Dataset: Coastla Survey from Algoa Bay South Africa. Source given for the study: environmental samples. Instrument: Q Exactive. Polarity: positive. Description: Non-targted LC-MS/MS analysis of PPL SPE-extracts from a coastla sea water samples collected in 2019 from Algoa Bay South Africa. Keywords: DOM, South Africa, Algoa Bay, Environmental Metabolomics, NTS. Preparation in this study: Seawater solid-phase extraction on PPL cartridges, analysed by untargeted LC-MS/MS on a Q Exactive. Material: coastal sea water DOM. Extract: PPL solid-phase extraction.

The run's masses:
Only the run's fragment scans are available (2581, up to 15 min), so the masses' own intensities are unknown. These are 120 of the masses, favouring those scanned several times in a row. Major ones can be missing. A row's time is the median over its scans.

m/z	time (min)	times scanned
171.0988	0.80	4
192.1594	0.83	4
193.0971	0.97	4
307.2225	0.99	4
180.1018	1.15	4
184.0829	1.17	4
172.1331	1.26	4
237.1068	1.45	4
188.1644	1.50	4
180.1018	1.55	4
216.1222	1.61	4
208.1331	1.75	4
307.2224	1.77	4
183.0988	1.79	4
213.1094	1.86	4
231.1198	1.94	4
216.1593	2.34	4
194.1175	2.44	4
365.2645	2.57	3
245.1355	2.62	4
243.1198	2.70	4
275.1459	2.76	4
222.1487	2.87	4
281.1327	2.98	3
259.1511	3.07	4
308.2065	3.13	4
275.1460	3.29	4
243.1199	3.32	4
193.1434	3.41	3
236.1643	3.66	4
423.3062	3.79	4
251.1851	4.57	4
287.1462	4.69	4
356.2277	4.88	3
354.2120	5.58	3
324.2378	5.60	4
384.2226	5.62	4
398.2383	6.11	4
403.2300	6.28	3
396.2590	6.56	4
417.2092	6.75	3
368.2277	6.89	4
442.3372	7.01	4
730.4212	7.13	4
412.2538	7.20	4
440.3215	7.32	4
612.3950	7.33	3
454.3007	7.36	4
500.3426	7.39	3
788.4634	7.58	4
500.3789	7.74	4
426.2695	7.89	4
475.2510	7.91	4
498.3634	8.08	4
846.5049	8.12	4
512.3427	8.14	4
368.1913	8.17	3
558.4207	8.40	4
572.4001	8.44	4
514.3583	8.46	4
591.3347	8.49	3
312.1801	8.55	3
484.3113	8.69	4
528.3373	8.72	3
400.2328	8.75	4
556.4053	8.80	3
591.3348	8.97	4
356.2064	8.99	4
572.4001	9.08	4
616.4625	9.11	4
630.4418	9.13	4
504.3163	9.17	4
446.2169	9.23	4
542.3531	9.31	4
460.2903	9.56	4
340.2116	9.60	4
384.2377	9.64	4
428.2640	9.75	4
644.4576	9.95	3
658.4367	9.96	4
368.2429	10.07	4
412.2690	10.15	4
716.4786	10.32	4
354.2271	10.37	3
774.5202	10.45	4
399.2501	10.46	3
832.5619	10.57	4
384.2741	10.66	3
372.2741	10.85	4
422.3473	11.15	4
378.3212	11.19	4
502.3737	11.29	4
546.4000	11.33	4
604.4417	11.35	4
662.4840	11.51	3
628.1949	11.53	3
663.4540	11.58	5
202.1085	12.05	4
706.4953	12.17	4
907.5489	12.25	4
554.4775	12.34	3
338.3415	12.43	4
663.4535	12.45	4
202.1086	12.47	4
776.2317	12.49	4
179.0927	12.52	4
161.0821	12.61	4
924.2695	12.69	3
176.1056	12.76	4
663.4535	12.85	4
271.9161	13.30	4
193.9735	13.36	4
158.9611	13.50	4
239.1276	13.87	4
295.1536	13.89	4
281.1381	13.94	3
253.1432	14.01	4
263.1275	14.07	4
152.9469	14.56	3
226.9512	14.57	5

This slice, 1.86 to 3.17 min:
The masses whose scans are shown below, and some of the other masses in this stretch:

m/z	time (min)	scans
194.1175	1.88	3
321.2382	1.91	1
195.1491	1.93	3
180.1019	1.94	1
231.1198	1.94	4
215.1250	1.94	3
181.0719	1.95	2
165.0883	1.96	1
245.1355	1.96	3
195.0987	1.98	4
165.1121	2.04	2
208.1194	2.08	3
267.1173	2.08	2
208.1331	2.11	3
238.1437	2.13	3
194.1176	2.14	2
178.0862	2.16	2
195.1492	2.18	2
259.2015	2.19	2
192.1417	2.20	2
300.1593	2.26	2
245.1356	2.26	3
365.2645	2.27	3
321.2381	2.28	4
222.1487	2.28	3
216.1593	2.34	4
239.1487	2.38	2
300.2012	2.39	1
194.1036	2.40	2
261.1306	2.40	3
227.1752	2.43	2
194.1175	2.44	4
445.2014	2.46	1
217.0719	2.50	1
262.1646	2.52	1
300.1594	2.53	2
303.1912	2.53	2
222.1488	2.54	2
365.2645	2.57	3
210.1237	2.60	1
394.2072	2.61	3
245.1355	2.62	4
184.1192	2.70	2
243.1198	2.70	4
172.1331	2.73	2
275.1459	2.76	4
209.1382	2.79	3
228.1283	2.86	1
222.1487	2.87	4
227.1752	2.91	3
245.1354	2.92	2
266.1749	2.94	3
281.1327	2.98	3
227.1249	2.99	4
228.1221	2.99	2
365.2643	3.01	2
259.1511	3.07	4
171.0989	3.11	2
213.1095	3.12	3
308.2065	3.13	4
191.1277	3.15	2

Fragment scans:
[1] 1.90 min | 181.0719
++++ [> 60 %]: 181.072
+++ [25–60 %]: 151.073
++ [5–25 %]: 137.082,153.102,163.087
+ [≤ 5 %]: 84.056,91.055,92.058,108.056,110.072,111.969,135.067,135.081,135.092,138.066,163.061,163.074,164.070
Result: C7H9N4O2+; most likely C7H8N4O2 as [M+H]+. No structure assigned.

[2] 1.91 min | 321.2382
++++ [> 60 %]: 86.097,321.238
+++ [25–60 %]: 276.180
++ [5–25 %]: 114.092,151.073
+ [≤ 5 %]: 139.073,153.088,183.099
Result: Best ion formula, uncertain: C15H33N2O5+. (p = 0.74).
Peak assignments: 86.097 C5H12N+ | 114.092 C6H12NO+ | 276.180 C13H26NO5+ | 321.238 C15H33N2O5+ precursor

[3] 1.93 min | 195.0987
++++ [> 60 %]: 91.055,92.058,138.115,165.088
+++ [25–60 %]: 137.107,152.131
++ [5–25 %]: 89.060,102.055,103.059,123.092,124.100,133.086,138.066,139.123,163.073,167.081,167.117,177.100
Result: Best ion formula, uncertain: C9H16NaO3+. The call may need more than this one scan.

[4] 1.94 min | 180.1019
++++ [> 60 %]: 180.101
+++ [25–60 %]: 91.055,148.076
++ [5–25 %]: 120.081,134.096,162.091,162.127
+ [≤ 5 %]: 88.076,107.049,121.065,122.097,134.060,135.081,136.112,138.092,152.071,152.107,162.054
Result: The ion is C10H14NO2+. (p = 1.00).
Peak assignments: 88.076 C4H10NO+ | 91.055 C7H7+ | 107.049 C7H7O+ | 120.081 C8H10N+ | 121.065 C8H9O+ | 122.097 C8H12N+ | 134.060 C8H8NO+ | 134.096 C9H12N+ | 135.081 C9H11O+ | 136.112 C9H14N+ | 138.092 C8H12NO+ | 148.076 C9H10NO+ | 152.071 C8H10NO2+ | 152.107 C9H14NO+ | 162.091 C10H12NO+ | 180.101 C10H14NO2+ precursor

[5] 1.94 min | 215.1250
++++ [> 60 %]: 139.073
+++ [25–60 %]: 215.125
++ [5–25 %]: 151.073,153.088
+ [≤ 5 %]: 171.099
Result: [M+H]+ of C7H14N6O2; a weak lead is 2-N,4-N-bis(methoxymethyl)-1,3,5-triazine-2,4,6-triamine, COCNc1nc(N)nc(NCOC)n1 or something close to it. (p = 0.51)

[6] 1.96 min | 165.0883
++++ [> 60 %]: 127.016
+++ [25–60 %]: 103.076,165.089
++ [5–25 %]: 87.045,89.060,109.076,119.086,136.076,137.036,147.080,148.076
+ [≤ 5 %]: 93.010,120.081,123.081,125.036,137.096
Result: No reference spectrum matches. No confident formula. Fragments with one fitting formula: 136.076 C8H10NO+, 109.076 C6H9N2+, 103.076 C5H11O2+, 89.060 C4H9O2+.

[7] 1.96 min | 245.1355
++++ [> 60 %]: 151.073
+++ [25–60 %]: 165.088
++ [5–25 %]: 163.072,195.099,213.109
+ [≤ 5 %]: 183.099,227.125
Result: Best ion formula, uncertain: C8H17N6O3+. A better scan would help confirm this. (p = 0.69).
Peak assignments: 163.072 C6H7N6+ | 165.088 C6H9N6+ | 183.099 C6H11N6O+ | 195.099 C7H11N6O+ | 213.109 C7H13N6O2+ | 227.125 C8H15N6O2+
Candidates for C8H16N6O3 [M+H]+, with the chance of each: COCNc1nc(NCO)nc(NCOC)n1 0.25 | COCN(COC)c1nc(N)nc(NCO)n1 0.11 | none of these 0.64

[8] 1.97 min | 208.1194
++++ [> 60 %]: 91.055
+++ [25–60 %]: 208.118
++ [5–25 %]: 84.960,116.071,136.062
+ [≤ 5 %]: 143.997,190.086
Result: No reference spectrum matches. Formula candidates: C9H14N5O+ 0.24. Fragments with one fitting formula: 136.062 C5H6N5+, 116.071 C5H10NO2+.

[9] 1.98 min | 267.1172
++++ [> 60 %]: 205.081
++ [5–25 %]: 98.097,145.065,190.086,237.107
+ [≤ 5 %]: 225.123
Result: C8H16N6NaO3+; most likely C8H16N6O3 as [M+Na]+. No structure assigned. (p = 0.75).
Peak assignments: 205.081 C6H10N6NaO+ | 237.107 C7H14N6NaO2+
Candidates for C8H16N6O3 [M+Na]+, with the chance of each: COCN(COC)c1nc(N)nc(NCO)n1 0.47 | COCNc1nc(NCO)nc(NCOC)n1 0.10 | COCNc1nc(N)nc(N(CO)COC)n1 0.05 | none of these 0.38

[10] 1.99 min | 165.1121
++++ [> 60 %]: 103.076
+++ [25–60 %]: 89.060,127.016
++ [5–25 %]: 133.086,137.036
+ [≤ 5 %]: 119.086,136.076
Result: [M+H]+ of C7H16O4, probably Triethylene glycol monomethyl ether, COCCOCCOCCO. (p = 0.70).
Peak assignments: 89.060 C4H9O2+ | 103.076 C5H11O2+ | 133.086 C6H13O3+
Candidates for C7H16O4 [M+H]+, with the chance of each: Triethylene glycol monomethyl ether, COCCOCCOCCO 0.70 | none of these 0.30

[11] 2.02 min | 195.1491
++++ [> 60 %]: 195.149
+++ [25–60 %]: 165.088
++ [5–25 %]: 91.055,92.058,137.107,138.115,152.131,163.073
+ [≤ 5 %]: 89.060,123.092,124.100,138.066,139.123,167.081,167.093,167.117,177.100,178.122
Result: Best ion formula, uncertain: C11H19N2O+. The call may need more than this one scan. (p = 0.76).
Peak assignments: 91.055 C7H7+ | 123.092 C7H11N2+ | 137.107 C8H13N2+ | 139.123 C8H15N2+ | 167.117 C9H15N2O+ | 178.122 C11H16NO+ | 195.149 C11H19N2O+ precursor

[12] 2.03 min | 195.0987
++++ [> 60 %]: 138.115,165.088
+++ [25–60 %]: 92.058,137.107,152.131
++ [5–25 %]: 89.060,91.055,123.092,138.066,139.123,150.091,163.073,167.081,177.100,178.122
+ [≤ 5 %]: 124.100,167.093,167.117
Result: Best ion formula, uncertain: C9H16NaO3+. The call may need more than this one scan.

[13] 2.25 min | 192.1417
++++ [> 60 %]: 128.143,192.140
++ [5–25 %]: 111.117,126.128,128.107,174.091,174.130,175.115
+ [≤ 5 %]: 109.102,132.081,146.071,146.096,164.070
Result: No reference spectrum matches. Formula candidates: C9H22NOS+ 0.77. The first would be C9H21NOS as [M+H]+. If C9H22NOS+: fragment formulas: 175.115 C9H19OS+, 174.130 C9H20NS+, 128.143 C8H18N+, 128.107 C7H14NO+, 126.128 C8H16N+, 111.117 C8H15+, 109.102 C8H13+. Precursor loses NH3 to 175.115, H2O to 174.130.

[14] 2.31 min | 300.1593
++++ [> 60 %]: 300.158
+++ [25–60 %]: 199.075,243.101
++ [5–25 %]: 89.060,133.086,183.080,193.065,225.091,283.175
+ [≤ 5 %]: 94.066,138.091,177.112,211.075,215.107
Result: C18H22NO3+; most likely C18H21NO3 as [M+H]+. No structure assigned. (p = 0.81).
Peak assignments: 94.066 C6H8N+ | 138.091 C8H12NO+ | 183.080 C13H11O+ | 199.075 C13H11O2+ | 211.075 C14H11O2+ | 215.107 C14H15O2+ | 225.091 C15H13O2+ | 243.101 C15H15O3+ | 300.158 C18H22NO3+ precursor
Candidates for C18H21NO3 [M+H]+, with the chance of each: Codeine, COc1ccc2c3c1OC1C(O)C=CC4C(C2)N(C)CCC341 0.21 | COC1=CCC2C3Cc4ccc(O)c5c4C2(CCN3C)C1O5 0.06 | Pseudocodeine, COc1ccc2c3c1OC1C=CC(O)C4C(C2)N(C)CCC314 0.05 | none of these 0.68

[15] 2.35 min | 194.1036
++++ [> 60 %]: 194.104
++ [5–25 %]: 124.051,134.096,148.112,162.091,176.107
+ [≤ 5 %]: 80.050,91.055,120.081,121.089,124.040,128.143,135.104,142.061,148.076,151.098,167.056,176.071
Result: Best ion formula, uncertain: C8H12N5O+. The call may need more than this one scan.

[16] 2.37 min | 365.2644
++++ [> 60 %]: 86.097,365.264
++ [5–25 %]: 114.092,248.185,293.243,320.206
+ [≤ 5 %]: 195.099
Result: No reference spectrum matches. Formula candidates: C17H37N2O6+ 0.74. If C17H37N2O6+: fragments: 320.206 C15H30NO6+, 293.243 C14H33N2O4+, 248.185 C12H26NO4+, 114.092 C6H12NO+, 86.097 C5H12N+. Precursor loses C2H7N to 320.206.

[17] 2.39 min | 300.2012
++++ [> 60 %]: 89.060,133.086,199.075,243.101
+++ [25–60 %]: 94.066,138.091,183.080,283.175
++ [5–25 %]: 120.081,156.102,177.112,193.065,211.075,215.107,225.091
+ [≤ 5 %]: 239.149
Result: Best ion formula, uncertain: C12H30NO7+. This ion alone may not settle the call. (p = 0.85).
Peak assignments: 89.060 C4H9O2+ | 133.086 C6H13O3+ | 156.102 C8H14NO2+ | 239.149 C10H23O6+ | 283.175 C12H27O7+

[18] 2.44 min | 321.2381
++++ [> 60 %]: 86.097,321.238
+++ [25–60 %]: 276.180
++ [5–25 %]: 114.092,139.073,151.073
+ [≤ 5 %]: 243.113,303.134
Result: Best ion formula, uncertain: C15H33N2O5+. (p = 0.74).
Peak assignments: 86.097 C5H12N+ | 114.092 C6H12NO+ | 276.180 C13H26NO5+ | 321.238 C15H33N2O5+ precursor

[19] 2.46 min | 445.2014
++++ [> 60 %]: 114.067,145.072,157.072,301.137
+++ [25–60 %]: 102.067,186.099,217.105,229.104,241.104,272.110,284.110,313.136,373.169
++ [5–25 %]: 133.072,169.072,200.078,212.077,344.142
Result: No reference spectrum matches. Formula candidates: C21H29N6O3S+ 0.30. Fragments with one fitting formula: 169.072 C6H9N4O2+, 114.067 C4H8N3O+, 102.067 C3H8N3O+.

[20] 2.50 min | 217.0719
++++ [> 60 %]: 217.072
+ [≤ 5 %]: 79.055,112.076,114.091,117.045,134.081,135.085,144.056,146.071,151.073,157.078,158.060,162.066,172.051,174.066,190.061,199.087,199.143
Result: Best ion formula, uncertain: C10H9N4O2+. The call may need more than this one scan.

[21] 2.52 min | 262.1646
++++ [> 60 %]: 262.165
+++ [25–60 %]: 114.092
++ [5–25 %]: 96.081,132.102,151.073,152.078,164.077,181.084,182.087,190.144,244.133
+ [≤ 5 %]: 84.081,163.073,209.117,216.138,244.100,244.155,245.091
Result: Best ion formula, uncertain: C12H24NO5+. (p = 0.65).
Peak assignments: 84.081 C5H10N+ | 96.081 C6H10N+ | 114.092 C6H12NO+ | 132.102 C6H14NO2+ | 190.144 C9H20NO3+ | 209.117 C12H17O3+ | 244.155 C12H22NO4+ | 262.165 C12H24NO5+ precursor

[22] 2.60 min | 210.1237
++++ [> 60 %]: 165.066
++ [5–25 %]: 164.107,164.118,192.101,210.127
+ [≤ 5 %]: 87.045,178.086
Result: C10H16N3O2+; most likely C10H15N3O2 as [M+H]+. No structure assigned. (p = 0.82).
Peak assignments: 87.045 C4H7O2+ | 164.118 C9H14N3+ | 165.066 C8H9N2O2+

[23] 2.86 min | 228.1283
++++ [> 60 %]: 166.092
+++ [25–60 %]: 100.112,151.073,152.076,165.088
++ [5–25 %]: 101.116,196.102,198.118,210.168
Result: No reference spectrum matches. No confident formula. Precursor loses CH4O to 196.102. Fragments with one fitting formula: 100.112 C6H14N+.

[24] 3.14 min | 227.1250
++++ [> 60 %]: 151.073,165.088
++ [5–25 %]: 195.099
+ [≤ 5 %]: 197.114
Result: Best ion formula, uncertain: C8H15N6O2+. This ion alone may not settle the call. (p = 0.66).
Peak assignments: 165.088 C6H9N6+ | 195.099 C7H11N6O+ | 197.114 C7H13N6O+

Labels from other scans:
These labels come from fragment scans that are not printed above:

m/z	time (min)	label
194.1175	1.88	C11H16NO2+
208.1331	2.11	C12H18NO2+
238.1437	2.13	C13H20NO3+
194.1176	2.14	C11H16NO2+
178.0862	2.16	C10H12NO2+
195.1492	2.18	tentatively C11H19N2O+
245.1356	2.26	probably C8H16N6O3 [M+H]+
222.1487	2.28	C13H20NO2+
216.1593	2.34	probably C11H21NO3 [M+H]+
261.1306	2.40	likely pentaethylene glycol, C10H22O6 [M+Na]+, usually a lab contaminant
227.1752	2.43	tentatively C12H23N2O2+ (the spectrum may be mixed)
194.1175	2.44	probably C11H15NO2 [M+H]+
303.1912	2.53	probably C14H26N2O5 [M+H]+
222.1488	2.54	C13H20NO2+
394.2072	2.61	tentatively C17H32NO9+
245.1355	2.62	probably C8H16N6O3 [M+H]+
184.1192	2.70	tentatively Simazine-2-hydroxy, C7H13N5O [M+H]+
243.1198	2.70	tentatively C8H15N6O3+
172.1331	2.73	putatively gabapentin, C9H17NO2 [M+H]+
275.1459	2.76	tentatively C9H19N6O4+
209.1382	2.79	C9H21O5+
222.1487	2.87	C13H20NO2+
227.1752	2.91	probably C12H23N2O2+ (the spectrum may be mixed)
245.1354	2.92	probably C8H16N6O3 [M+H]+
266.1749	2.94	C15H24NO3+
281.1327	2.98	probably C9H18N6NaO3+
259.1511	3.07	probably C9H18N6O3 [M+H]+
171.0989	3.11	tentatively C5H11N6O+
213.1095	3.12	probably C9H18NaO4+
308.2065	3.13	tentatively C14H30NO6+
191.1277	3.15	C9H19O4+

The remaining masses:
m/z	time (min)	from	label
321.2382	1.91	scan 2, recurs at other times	tentatively C15H33N2O5+ (perhaps background, or a peak's tail)
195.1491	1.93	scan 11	tentatively C11H19N2O+
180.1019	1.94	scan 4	C10H14NO2+
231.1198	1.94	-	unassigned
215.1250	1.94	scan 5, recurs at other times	tentatively 2-N,4-N-bis(methoxymethyl)-1,3,5-triazine-2,4,6-triamine or an isomer, C7H14N6O2 [M+H]+, usually a lab contaminant (perhaps background, or a peak's tail)
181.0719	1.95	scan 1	probably C7H8N4O2 [M+H]+
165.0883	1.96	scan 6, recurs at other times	unassigned (perhaps background, or a peak's tail)
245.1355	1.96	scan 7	tentatively C8H17N6O3+
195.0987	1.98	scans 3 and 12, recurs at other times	tentatively C9H16NaO3+ (perhaps background, or a peak's tail)
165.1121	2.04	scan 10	likely Triethylene glycol monomethyl ether, C7H16O4 [M+H]+, usually a lab contaminant
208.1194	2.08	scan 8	unassigned
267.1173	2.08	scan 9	probably C8H16N6O3 [M+Na]+
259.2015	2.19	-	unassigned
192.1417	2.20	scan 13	unassigned
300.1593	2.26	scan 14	probably C18H21NO3 [M+H]+
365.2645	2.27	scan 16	unassigned
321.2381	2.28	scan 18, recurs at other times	tentatively C15H33N2O5+ (perhaps background, or a peak's tail)
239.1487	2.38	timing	probably [M+H]+ of the molecule that gives 261.1306 (likely pentaethylene glycol), usually a lab contaminant
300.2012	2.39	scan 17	tentatively C12H30NO7+, in a PEG-type series, so probably a contaminant
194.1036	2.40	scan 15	tentatively C8H12N5O+
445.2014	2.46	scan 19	unassigned
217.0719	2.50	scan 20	tentatively C10H9N4O2+
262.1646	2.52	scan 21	tentatively C12H24NO5+
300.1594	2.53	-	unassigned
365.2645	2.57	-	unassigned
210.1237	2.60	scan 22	probably C10H15N3O2 [M+H]+
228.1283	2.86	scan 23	unassigned
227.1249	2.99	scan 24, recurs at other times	tentatively C8H15N6O2+ (perhaps background, or a peak's tail)
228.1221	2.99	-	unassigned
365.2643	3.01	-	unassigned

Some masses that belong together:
- At 2.40 min, 2 masses probably come from one molecule, likely pentaethylene glycol (C10H22O6), usually a lab contaminant: 261.1306 [M+Na]+ and 239.1487 [M+H]+.